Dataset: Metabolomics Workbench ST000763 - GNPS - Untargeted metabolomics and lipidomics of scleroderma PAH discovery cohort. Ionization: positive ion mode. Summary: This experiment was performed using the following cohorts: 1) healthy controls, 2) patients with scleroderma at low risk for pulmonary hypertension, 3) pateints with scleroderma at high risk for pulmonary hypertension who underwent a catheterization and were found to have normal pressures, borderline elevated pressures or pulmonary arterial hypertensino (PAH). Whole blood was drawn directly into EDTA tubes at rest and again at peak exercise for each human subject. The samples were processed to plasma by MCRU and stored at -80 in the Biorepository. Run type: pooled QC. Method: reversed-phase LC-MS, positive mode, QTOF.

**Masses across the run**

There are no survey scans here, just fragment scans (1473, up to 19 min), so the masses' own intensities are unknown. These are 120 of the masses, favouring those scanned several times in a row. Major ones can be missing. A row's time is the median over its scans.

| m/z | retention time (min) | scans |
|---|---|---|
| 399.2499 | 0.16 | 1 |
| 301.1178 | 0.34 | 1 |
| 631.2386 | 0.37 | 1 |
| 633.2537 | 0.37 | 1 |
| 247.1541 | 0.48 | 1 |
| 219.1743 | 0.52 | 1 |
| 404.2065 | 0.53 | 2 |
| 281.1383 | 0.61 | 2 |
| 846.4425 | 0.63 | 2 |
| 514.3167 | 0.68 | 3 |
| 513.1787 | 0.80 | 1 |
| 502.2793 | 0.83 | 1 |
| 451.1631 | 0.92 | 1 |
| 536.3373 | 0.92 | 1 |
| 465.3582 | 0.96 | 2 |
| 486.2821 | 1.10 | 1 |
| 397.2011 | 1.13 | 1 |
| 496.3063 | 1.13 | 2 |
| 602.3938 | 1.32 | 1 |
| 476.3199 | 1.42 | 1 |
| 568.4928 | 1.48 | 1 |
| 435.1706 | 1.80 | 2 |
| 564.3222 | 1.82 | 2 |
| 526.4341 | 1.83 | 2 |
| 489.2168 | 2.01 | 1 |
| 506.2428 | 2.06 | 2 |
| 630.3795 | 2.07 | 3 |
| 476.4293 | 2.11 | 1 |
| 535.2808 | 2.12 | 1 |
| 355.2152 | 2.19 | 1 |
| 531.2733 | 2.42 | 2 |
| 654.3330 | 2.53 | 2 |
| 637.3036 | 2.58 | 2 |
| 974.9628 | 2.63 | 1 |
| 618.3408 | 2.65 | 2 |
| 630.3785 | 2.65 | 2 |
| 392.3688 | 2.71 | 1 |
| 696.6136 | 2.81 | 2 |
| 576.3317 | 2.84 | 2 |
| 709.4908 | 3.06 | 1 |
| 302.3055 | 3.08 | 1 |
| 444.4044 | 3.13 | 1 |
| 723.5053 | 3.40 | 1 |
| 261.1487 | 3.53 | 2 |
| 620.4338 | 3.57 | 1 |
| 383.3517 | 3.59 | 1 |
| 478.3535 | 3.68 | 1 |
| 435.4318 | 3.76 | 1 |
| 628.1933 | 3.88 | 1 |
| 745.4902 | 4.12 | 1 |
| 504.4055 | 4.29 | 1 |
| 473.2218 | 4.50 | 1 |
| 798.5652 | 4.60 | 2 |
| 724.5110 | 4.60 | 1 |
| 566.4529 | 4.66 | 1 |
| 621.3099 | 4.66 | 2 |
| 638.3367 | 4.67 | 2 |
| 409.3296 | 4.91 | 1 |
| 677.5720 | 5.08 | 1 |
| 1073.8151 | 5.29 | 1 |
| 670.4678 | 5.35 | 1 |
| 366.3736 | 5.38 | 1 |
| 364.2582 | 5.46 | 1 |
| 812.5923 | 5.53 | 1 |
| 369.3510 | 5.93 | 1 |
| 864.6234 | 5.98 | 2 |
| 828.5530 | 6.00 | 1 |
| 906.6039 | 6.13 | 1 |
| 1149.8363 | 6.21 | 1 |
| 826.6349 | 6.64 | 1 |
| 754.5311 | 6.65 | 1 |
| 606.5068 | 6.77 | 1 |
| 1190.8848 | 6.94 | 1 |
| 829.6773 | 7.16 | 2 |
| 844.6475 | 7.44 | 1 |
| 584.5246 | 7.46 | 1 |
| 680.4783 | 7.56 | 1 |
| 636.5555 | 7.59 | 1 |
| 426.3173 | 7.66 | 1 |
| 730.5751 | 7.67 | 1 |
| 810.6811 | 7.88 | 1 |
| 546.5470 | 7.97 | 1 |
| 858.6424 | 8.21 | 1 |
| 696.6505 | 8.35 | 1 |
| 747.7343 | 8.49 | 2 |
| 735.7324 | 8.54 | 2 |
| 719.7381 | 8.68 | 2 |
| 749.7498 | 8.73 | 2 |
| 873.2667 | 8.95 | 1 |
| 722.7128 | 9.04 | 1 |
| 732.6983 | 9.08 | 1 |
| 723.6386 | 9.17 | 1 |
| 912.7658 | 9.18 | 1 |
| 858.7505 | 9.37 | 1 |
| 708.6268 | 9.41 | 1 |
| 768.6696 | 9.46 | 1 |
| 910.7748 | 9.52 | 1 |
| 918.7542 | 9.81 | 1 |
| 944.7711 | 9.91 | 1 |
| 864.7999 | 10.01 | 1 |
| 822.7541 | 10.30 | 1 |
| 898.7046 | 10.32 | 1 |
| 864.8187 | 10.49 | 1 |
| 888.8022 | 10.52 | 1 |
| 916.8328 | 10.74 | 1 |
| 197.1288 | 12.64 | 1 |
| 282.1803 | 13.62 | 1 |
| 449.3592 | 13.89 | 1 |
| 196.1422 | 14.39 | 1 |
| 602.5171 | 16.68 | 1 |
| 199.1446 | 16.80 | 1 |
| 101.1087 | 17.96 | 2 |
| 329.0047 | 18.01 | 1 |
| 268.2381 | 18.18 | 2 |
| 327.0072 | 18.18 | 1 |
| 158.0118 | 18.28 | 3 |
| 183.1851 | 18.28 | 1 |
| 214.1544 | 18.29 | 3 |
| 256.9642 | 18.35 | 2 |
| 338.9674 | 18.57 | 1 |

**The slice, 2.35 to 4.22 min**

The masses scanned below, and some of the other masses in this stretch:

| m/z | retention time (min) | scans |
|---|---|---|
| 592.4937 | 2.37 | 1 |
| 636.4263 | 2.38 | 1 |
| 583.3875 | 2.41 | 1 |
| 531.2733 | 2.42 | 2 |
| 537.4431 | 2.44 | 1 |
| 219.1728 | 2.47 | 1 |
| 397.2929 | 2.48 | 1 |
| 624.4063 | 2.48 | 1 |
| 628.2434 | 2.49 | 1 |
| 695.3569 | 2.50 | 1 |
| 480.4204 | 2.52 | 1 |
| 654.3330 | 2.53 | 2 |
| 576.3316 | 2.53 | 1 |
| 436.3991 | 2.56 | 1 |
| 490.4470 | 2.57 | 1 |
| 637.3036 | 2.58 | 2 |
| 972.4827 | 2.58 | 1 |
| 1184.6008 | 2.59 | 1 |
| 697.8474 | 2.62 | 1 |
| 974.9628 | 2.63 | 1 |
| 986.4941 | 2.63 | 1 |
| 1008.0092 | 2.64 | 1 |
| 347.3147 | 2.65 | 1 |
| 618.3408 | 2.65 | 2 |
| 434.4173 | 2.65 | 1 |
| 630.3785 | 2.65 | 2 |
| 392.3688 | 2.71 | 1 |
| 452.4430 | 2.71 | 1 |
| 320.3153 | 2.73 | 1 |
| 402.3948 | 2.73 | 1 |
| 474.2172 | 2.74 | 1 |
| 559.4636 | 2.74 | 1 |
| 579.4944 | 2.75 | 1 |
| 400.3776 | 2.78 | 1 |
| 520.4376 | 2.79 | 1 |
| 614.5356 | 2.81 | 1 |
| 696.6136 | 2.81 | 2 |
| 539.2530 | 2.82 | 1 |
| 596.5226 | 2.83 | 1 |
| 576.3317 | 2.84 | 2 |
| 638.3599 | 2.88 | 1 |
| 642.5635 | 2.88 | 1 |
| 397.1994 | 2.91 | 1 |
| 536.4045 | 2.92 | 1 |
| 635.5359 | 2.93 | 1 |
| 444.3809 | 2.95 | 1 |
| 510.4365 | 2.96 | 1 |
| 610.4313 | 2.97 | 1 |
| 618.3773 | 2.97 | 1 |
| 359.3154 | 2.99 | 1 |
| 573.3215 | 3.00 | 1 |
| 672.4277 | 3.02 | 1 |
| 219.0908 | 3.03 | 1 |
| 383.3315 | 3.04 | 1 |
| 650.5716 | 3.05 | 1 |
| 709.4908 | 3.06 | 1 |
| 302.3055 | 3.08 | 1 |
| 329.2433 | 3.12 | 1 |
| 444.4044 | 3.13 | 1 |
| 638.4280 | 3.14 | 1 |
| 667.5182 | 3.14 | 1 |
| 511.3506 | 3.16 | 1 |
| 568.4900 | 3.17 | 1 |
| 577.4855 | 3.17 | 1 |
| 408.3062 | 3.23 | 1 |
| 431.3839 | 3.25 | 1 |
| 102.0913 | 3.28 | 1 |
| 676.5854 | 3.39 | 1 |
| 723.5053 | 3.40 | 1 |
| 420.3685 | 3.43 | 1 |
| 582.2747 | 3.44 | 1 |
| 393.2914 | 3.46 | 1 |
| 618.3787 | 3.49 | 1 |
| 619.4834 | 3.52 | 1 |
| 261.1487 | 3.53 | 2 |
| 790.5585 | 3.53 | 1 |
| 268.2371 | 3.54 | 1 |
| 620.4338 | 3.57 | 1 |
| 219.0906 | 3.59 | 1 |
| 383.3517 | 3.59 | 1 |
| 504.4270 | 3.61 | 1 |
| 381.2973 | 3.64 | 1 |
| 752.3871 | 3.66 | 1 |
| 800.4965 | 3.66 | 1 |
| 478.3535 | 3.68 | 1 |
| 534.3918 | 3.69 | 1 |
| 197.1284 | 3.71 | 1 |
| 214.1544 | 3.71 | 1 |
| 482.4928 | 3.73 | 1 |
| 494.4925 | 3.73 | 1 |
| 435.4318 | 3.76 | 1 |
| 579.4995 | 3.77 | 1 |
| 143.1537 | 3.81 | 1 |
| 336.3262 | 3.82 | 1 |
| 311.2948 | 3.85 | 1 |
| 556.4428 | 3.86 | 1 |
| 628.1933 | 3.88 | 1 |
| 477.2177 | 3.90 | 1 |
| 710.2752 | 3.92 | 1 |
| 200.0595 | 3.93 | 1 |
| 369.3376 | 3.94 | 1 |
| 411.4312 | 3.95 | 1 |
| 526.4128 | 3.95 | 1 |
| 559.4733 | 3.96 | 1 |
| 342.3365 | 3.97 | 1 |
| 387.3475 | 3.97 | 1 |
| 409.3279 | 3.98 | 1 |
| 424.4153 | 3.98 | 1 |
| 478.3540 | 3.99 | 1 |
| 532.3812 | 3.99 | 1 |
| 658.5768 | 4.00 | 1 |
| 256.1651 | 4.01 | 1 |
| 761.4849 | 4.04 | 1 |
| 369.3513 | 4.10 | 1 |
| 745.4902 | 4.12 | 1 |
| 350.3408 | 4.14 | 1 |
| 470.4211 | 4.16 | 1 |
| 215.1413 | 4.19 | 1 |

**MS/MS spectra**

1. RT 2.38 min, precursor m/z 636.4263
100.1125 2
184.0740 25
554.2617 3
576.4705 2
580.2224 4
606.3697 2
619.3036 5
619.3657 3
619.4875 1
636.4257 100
Tentative composition C32H63NO9P+. This scan alone may not settle the call.
Annotated peaks:
  100.1125 C6H14N+
  184.0740 C5H15NO4P+
  636.4257 precursor
Candidates for C32H63NO9P [M]+, with the chance of each:
  CCCCCCCCCCCCCCCC(=O)OCCC(COP(=O)(O)OCC[N+](C)(C)C)OC(=O)CCCCCC=O 0.12
  CCCCCC=CCC=CCCCCCCCCCC(=O)OCC(COP(=O)(O)OCC[N+](C)(C)C)OCOCCOC 0.08
  other 0.80

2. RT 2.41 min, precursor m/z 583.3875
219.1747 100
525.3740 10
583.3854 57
Tentative composition C33H51N4O5+.
Annotated peaks:
  219.1747 C15H23O+
  583.3854 precursor
Candidates for C33H47N3O5 [M+NH4]+, with the chance of each:
  CC(C)(C)c1cc(Cn2c(=O)[nH]c(=O)n(Cc3cc(C(C)(C)C)c(O)c(C(C)(C)C)c3)c2=O)cc(C(C)(C)C)c1O 0.46
  other 0.54

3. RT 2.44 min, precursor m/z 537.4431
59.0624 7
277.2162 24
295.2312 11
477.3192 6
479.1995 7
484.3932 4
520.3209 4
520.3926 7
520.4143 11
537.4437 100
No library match. Candidate ion formulas, none certain: C35H57N2O2+ 0.52. Top candidate: [M+H]+ of C35H56N2O2. If C35H57N2O2+: fragments: 520.4143 C35H54NO2+, 484.3932 C35H50N+, 277.2162 C18H29O2+.

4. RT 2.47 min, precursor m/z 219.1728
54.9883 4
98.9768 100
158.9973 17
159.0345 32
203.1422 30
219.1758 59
Tentative composition C15H23O+. This spectrum alone may not be enough to confirm it. Some main peaks are unassigned, so the spectrum may be mixed.

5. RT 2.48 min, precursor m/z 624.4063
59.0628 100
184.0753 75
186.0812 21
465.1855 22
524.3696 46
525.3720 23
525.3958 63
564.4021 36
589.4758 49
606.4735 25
Tentative composition C31H61NO9P+. The selected precursor is its M+2 isotope peak.

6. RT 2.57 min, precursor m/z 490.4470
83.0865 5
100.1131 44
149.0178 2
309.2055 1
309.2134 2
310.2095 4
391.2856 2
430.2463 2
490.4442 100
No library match. Candidate ion formulas, none certain: C28H60NO5+ 0.28. Small ions: 100.1131 C6H14N+, 83.0865 C6H11+.

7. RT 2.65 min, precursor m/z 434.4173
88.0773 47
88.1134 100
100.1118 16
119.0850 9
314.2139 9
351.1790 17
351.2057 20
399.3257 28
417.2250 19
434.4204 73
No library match. Formula: undetermined. Small ions: 119.0850 C9H11+, 100.1118 C6H14N+.

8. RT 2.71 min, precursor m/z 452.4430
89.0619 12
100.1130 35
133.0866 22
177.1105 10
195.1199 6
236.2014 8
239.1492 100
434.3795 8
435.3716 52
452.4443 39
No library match. Formula: undetermined. Small ions: 133.0866 C6H13O3+, 100.1130 C6H14N+.

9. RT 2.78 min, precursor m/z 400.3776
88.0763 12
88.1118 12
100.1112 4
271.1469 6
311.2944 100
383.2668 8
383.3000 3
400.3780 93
Tentative composition C24H50NO3+.
Annotated peaks:
  88.0763 C4H10NO+
  88.1118 C5H14N+
  311.2944 C20H39O2+ (C4H11NO lost)
  400.3780 precursor
Candidates for C24H50NO3 [M]+, with the chance of each:
  2-hydroxyethyl-dimethyl-(2-octadecanoyloxyethyl)azanium, CCCCCCCCCCCCCCCCCC(=O)OCC[N+](C)(C)CCO 0.14
  other 0.86

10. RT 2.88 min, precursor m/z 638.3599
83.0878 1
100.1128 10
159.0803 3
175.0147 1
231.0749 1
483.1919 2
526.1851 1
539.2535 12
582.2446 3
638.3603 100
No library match. Candidate ion formulas, none certain: C26H56NO16+ 0.20; C37H53NO6P+ 0.10. Small ions: 100.1128 C6H14N+.

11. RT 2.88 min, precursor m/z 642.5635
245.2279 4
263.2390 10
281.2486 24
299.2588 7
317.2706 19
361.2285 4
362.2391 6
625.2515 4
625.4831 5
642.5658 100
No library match. Formula: undetermined.

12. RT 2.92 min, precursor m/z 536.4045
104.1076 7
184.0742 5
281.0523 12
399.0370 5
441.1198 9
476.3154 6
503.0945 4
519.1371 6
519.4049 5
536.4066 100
Tentative composition C28H59NO6P+. This scan alone may not settle the call.

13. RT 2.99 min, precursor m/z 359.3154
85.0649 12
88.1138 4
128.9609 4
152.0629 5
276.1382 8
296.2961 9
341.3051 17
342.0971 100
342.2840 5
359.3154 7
Tentative composition C21H43O4+. Some main peaks are unassigned, so the spectrum may be mixed.

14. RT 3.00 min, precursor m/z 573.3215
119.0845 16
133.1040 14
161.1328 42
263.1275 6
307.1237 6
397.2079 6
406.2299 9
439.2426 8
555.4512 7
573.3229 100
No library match. Formula: undetermined. Small ions: 161.1328 C12H17+.

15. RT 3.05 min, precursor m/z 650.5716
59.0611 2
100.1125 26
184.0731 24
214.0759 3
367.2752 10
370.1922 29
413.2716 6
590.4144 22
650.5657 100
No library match. Formula: undetermined. Small ions: 100.1125 C6H14N+, 59.0611 C2H7N2+.

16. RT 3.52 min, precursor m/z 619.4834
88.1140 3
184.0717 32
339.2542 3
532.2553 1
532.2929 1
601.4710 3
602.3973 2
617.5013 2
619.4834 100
Tentative composition C33H68N2O6P+. This scan alone may not settle the call.

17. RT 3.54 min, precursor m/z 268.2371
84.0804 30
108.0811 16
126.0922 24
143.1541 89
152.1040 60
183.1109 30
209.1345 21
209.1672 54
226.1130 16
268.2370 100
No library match. Formula: undetermined. Small ions: 143.1541 C8H19N2+, 108.0811 C7H10N+, 84.0804 C5H10N+.

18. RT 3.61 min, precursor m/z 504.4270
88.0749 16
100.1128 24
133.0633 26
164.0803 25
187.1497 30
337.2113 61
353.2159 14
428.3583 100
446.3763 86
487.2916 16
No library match. Formula: undetermined. Small ions: 100.1128 C6H14N+, 88.0749 C4H10NO+.

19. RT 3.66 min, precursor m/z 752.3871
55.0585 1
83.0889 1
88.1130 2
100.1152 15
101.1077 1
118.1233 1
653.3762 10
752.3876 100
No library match. Formula: undetermined. Small ions: 118.1233 C6H16NO+, 101.1077 C5H13N2+, 88.1130 C5H14N+.

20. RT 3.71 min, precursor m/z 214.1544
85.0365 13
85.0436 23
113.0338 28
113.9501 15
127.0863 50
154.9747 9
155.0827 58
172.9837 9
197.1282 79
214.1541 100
C10H20N3O2+; most likely C10H19N3O2 as [M+H]+. No structure assigned. This scan alone may not settle the call.
Annotated peaks:
  113.0338 C4H5N2O2+
  127.0863 C6H11N2O+ (C4H9NO lost)
  197.1282 C10H17N2O2+ (NH3 lost)
  214.1541 precursor

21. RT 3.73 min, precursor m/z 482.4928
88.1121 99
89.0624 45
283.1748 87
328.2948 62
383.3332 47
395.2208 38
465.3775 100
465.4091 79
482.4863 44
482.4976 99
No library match. Formula: undetermined. Small ions: 88.1121 C5H14N+.

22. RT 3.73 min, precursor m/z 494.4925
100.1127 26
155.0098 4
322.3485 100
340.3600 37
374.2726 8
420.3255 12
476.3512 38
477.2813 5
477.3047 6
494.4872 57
Tentative composition C32H64NO2+. This scan alone may not settle the call.
Annotated peaks:
  100.1127 C6H14N+
  322.3485 C22H44N+

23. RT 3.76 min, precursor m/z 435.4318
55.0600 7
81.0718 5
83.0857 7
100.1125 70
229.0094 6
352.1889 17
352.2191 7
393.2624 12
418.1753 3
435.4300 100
Tentative composition C28H55N2O+. This scan alone may not settle the call.
Annotated peaks:
  83.0857 C6H11+
  100.1125 C6H14N+
  435.4300 precursor

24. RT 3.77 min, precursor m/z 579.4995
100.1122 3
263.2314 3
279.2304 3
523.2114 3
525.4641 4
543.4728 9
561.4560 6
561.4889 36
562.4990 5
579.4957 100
Tentative composition C36H67O5+.
Annotated peaks:
  279.2304 C18H31O2+
  525.4641 C36H61O2+ (3 H2O lost)
  561.4889 C36H65O4+ (H2O lost)
  562.4990 C36H66O4+•
  579.4957 precursor
Candidates for C36H66O5 [M+H]+, with the chance of each:
  CCCCCCC(O)CC=CCCCCCCCC(=O)OC(=O)CCCCCCCC=CCC(O)CCCCCC 0.05
  other 0.95

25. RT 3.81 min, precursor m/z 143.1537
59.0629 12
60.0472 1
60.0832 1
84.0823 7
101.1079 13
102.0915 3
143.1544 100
C8H19N2+; most likely C8H18N2 as [M+H]+. No structure assigned.

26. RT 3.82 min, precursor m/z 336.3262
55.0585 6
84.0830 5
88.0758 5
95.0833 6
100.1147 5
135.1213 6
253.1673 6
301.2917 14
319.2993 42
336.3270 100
Tentative composition C22H42NO+.

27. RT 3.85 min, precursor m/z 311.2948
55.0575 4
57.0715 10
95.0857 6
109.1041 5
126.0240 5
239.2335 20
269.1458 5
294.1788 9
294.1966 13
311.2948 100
Tentative composition C20H39O2+.

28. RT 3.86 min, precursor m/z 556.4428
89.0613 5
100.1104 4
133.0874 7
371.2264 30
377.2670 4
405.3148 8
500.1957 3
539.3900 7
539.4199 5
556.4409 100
C28H62NO9+; most likely C28H58O9 as [M+NH4]+. No structure assigned.

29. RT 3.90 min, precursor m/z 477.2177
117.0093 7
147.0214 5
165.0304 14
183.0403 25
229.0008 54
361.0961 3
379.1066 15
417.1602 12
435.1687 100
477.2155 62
Tentative composition C22H39O7P2+.
Annotated peaks:
  147.0214 C5H8O3P+
  165.0304 C5H10O4P+
  379.1066 C15H25O7P2+ (C7H14 lost)
  417.1602 C19H31O6P2+ (C3H8O lost)
  435.1687 C19H33O7P2+ (C3H6 lost)
  477.2155 precursor

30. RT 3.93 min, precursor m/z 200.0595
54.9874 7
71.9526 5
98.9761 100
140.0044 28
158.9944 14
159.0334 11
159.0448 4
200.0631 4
Reads as calcium adduct ion (CaC7H14NO3+).

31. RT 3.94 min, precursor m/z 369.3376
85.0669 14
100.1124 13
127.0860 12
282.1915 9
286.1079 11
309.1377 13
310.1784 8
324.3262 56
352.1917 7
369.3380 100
Tentative composition C23H45O3+. This scan alone may not settle the call.

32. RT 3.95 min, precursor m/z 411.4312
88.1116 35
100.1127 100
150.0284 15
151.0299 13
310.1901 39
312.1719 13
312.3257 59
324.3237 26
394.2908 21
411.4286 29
Ion formula C26H55N2O+; adduct and structure open. This scan alone may not settle the call.
Annotated peaks:
  88.1116 C5H14N+
  100.1127 C6H14N+
  312.3257 C20H42NO+ (C6H13N lost)
  411.4286 precursor

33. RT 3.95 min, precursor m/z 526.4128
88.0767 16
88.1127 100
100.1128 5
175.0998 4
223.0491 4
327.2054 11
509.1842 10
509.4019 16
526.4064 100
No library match. Candidate ion formulas, none certain: C30H56NO6+ 0.18. Small ions: 88.1127 C5H14N+, 88.0767 C4H10NO+.

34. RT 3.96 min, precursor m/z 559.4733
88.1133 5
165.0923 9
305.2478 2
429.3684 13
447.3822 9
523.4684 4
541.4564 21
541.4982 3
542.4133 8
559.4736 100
Tentative composition C36H63O4+.

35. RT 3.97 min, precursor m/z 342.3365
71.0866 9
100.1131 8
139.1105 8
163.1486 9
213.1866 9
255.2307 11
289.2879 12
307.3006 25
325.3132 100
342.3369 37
Ion formula C21H44NO2+; adduct and structure open. This scan alone may not settle the call.

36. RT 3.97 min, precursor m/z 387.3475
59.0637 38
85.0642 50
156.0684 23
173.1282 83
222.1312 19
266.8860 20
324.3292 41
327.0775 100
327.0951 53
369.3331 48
Ion formula C23H47O4+; adduct and structure open. This scan alone may not settle the call.

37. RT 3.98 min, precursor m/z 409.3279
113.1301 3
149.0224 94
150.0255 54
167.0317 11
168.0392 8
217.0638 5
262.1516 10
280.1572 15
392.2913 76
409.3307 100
Ion formula C23H46NaO4+; adduct and structure open. Another ion of the same compound would help confirm this.

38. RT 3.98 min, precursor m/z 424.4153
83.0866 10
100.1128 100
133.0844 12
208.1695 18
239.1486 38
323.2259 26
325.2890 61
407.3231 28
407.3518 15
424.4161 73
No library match. Formula: undetermined. Small ions: 100.1128 C6H14N+, 83.0866 C6H11+.

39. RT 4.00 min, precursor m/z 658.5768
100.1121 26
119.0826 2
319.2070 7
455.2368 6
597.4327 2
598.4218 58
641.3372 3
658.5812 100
Tentative composition C42H76NO4+. This scan alone may not settle the call.

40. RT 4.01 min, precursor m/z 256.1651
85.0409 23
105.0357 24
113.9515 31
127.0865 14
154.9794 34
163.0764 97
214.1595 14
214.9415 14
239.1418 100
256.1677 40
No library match. Formula: undetermined.

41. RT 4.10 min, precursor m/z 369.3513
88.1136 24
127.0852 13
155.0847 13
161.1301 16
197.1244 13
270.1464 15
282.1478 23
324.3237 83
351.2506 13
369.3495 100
Tentative composition C27H45+. Possibly formed in the source.

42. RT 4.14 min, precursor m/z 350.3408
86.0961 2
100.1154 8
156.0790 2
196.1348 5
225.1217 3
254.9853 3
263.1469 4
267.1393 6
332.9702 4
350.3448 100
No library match. Formula: undetermined. Small ions: 86.0961 C5H12N+.

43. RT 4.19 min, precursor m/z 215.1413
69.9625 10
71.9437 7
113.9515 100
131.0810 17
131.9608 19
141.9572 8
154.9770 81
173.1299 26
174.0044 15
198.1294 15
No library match. Formula: undetermined. Mass differences fit C2H2O to 173.1299.

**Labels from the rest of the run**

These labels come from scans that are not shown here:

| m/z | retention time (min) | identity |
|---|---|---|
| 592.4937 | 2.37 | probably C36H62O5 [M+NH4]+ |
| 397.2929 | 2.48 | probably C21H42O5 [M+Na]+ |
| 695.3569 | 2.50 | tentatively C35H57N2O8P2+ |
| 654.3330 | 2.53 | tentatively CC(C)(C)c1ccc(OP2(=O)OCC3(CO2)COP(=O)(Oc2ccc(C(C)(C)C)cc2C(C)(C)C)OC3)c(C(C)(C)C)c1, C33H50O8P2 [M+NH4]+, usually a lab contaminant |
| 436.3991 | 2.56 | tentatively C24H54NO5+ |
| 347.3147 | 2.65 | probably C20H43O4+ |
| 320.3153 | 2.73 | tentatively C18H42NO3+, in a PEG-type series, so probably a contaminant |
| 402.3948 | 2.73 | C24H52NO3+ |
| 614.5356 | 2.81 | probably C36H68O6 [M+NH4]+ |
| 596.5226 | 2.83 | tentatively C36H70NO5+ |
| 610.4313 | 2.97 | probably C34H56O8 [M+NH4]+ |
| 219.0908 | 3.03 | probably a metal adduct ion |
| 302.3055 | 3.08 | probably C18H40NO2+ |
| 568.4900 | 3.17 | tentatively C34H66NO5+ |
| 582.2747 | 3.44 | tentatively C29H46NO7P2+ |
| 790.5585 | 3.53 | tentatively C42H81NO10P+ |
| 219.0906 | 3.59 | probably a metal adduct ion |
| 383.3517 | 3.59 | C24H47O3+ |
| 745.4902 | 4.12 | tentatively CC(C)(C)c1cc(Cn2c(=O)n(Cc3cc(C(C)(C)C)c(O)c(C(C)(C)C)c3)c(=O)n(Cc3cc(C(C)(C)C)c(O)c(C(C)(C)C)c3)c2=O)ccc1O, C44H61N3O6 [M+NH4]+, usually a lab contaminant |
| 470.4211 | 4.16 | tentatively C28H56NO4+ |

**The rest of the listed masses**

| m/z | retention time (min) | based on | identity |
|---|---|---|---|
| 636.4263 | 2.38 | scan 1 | tentatively C32H63NO9P+ |
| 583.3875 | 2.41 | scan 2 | tentatively C33H51N4O5+ |
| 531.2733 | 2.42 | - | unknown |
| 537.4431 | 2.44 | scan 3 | unknown |
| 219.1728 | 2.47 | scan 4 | tentatively C15H23O+ (the spectrum may be mixed) |
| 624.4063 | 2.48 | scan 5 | perhaps an isotope peak of C31H61NO9P+ |
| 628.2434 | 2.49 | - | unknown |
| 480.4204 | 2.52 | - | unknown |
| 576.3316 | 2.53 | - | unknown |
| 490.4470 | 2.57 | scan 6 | unknown |
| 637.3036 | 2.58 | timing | probably [M+H]+ of the molecule that gives 654.3330 (C33H50O8P2), usually a lab contaminant |
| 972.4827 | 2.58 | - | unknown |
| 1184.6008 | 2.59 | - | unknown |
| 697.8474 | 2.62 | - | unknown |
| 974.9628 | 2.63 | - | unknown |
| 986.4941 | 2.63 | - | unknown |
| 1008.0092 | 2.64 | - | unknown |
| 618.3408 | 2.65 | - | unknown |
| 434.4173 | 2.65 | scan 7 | unknown |
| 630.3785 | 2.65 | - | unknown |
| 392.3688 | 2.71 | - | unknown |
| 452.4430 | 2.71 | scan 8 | unknown |
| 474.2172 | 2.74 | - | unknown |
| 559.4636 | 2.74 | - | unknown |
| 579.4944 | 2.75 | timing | probably [M+H-H2O]+ of the molecule that gives 614.5356 (C36H68O6) |
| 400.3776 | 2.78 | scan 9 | tentatively C24H50NO3+ |
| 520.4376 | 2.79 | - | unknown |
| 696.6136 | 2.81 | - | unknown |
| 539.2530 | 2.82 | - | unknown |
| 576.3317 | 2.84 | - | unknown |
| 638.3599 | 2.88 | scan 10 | unknown |
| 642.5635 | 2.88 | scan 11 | unknown |
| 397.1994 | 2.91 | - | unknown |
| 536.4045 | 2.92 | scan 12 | tentatively C28H59NO6P+ |
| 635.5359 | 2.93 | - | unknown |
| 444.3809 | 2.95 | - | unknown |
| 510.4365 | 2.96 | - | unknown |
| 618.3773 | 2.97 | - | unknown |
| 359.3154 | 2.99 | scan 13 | tentatively C21H43O4+ (the spectrum may be mixed) |
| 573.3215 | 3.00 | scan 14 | unknown |
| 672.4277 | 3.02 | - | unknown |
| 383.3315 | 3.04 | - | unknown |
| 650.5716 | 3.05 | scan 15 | unknown |
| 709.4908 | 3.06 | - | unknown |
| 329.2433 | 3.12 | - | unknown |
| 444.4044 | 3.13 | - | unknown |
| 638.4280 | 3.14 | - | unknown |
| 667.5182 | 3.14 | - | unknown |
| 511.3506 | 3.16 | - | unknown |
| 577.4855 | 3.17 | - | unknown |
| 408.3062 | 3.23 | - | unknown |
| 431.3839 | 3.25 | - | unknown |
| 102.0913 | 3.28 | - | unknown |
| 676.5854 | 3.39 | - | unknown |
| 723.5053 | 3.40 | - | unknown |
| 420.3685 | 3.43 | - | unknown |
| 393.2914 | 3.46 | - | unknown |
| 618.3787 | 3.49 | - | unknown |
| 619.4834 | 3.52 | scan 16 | tentatively C33H68N2O6P+ |
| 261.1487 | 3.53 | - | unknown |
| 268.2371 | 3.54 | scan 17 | unknown |
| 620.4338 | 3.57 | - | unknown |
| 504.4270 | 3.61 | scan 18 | unknown |
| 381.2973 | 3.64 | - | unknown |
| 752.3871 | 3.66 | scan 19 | unknown |
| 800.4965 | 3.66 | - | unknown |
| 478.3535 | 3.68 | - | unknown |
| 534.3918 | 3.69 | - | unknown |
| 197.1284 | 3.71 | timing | probably [M+H-NH3]+ of the molecule that gives 214.1544 (C10H19N3O2) |
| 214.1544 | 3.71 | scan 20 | probably C10H19N3O2 [M+H]+ |
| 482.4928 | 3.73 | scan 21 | unknown |
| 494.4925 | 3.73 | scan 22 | tentatively C32H64NO2+ |
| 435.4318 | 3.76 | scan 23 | tentatively C28H55N2O+ |
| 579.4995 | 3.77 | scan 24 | tentatively C36H67O5+ |
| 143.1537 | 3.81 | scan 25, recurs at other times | probably C8H18N2 [M+H]+ (perhaps background, or a peak's tail) |
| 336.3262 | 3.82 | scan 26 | tentatively C22H42NO+ |
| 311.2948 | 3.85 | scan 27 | tentatively C20H39O2+ |
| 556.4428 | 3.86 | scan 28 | probably C28H58O9 [M+NH4]+ |
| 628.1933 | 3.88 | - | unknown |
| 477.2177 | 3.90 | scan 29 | tentatively C22H39O7P2+ |
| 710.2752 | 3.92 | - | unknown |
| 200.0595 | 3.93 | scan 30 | probably a calcium adduct ion |
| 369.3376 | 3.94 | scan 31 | tentatively C23H45O3+ |
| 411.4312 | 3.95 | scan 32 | probably C26H55N2O+ |
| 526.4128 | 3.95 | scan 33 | unknown |
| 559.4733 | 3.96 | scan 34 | tentatively C36H63O4+ |
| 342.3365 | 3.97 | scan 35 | probably C21H44NO2+ |
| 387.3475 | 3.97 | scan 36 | probably C23H47O4+ |
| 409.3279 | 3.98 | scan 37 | probably C23H46NaO4+ |
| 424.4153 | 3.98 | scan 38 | unknown |
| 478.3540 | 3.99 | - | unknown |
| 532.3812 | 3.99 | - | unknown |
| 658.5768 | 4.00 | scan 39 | tentatively C42H76NO4+ |
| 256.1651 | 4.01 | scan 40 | unknown |
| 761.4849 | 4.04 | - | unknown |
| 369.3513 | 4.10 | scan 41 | tentatively C27H45+ |
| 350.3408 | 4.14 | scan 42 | unknown |
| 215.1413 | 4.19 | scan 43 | unknown |

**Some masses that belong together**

- At 2.53 min, 2 masses probably come from one molecule, tentatively CC(C)(C)c1ccc(OP2(=O)OCC3(CO2)COP(=O)(Oc2ccc(C(C)(C)C)cc2C(C)(C)C)OC3)c(C(C)(C)C)c1 (C33H50O8P2), usually a lab contaminant: 654.3330 [M+NH4]+ and 637.3036 [M+H]+.
- At 2.81 min, 2 masses probably come from one molecule, C36H68O6: 614.5356 [M+NH4]+ and 579.4944 [M+H-H2O]+.
- At 3.71 min, 2 masses probably come from one molecule, C10H19N3O2: 214.1544 [M+H]+ and 197.1284 [M+H-NH3]+.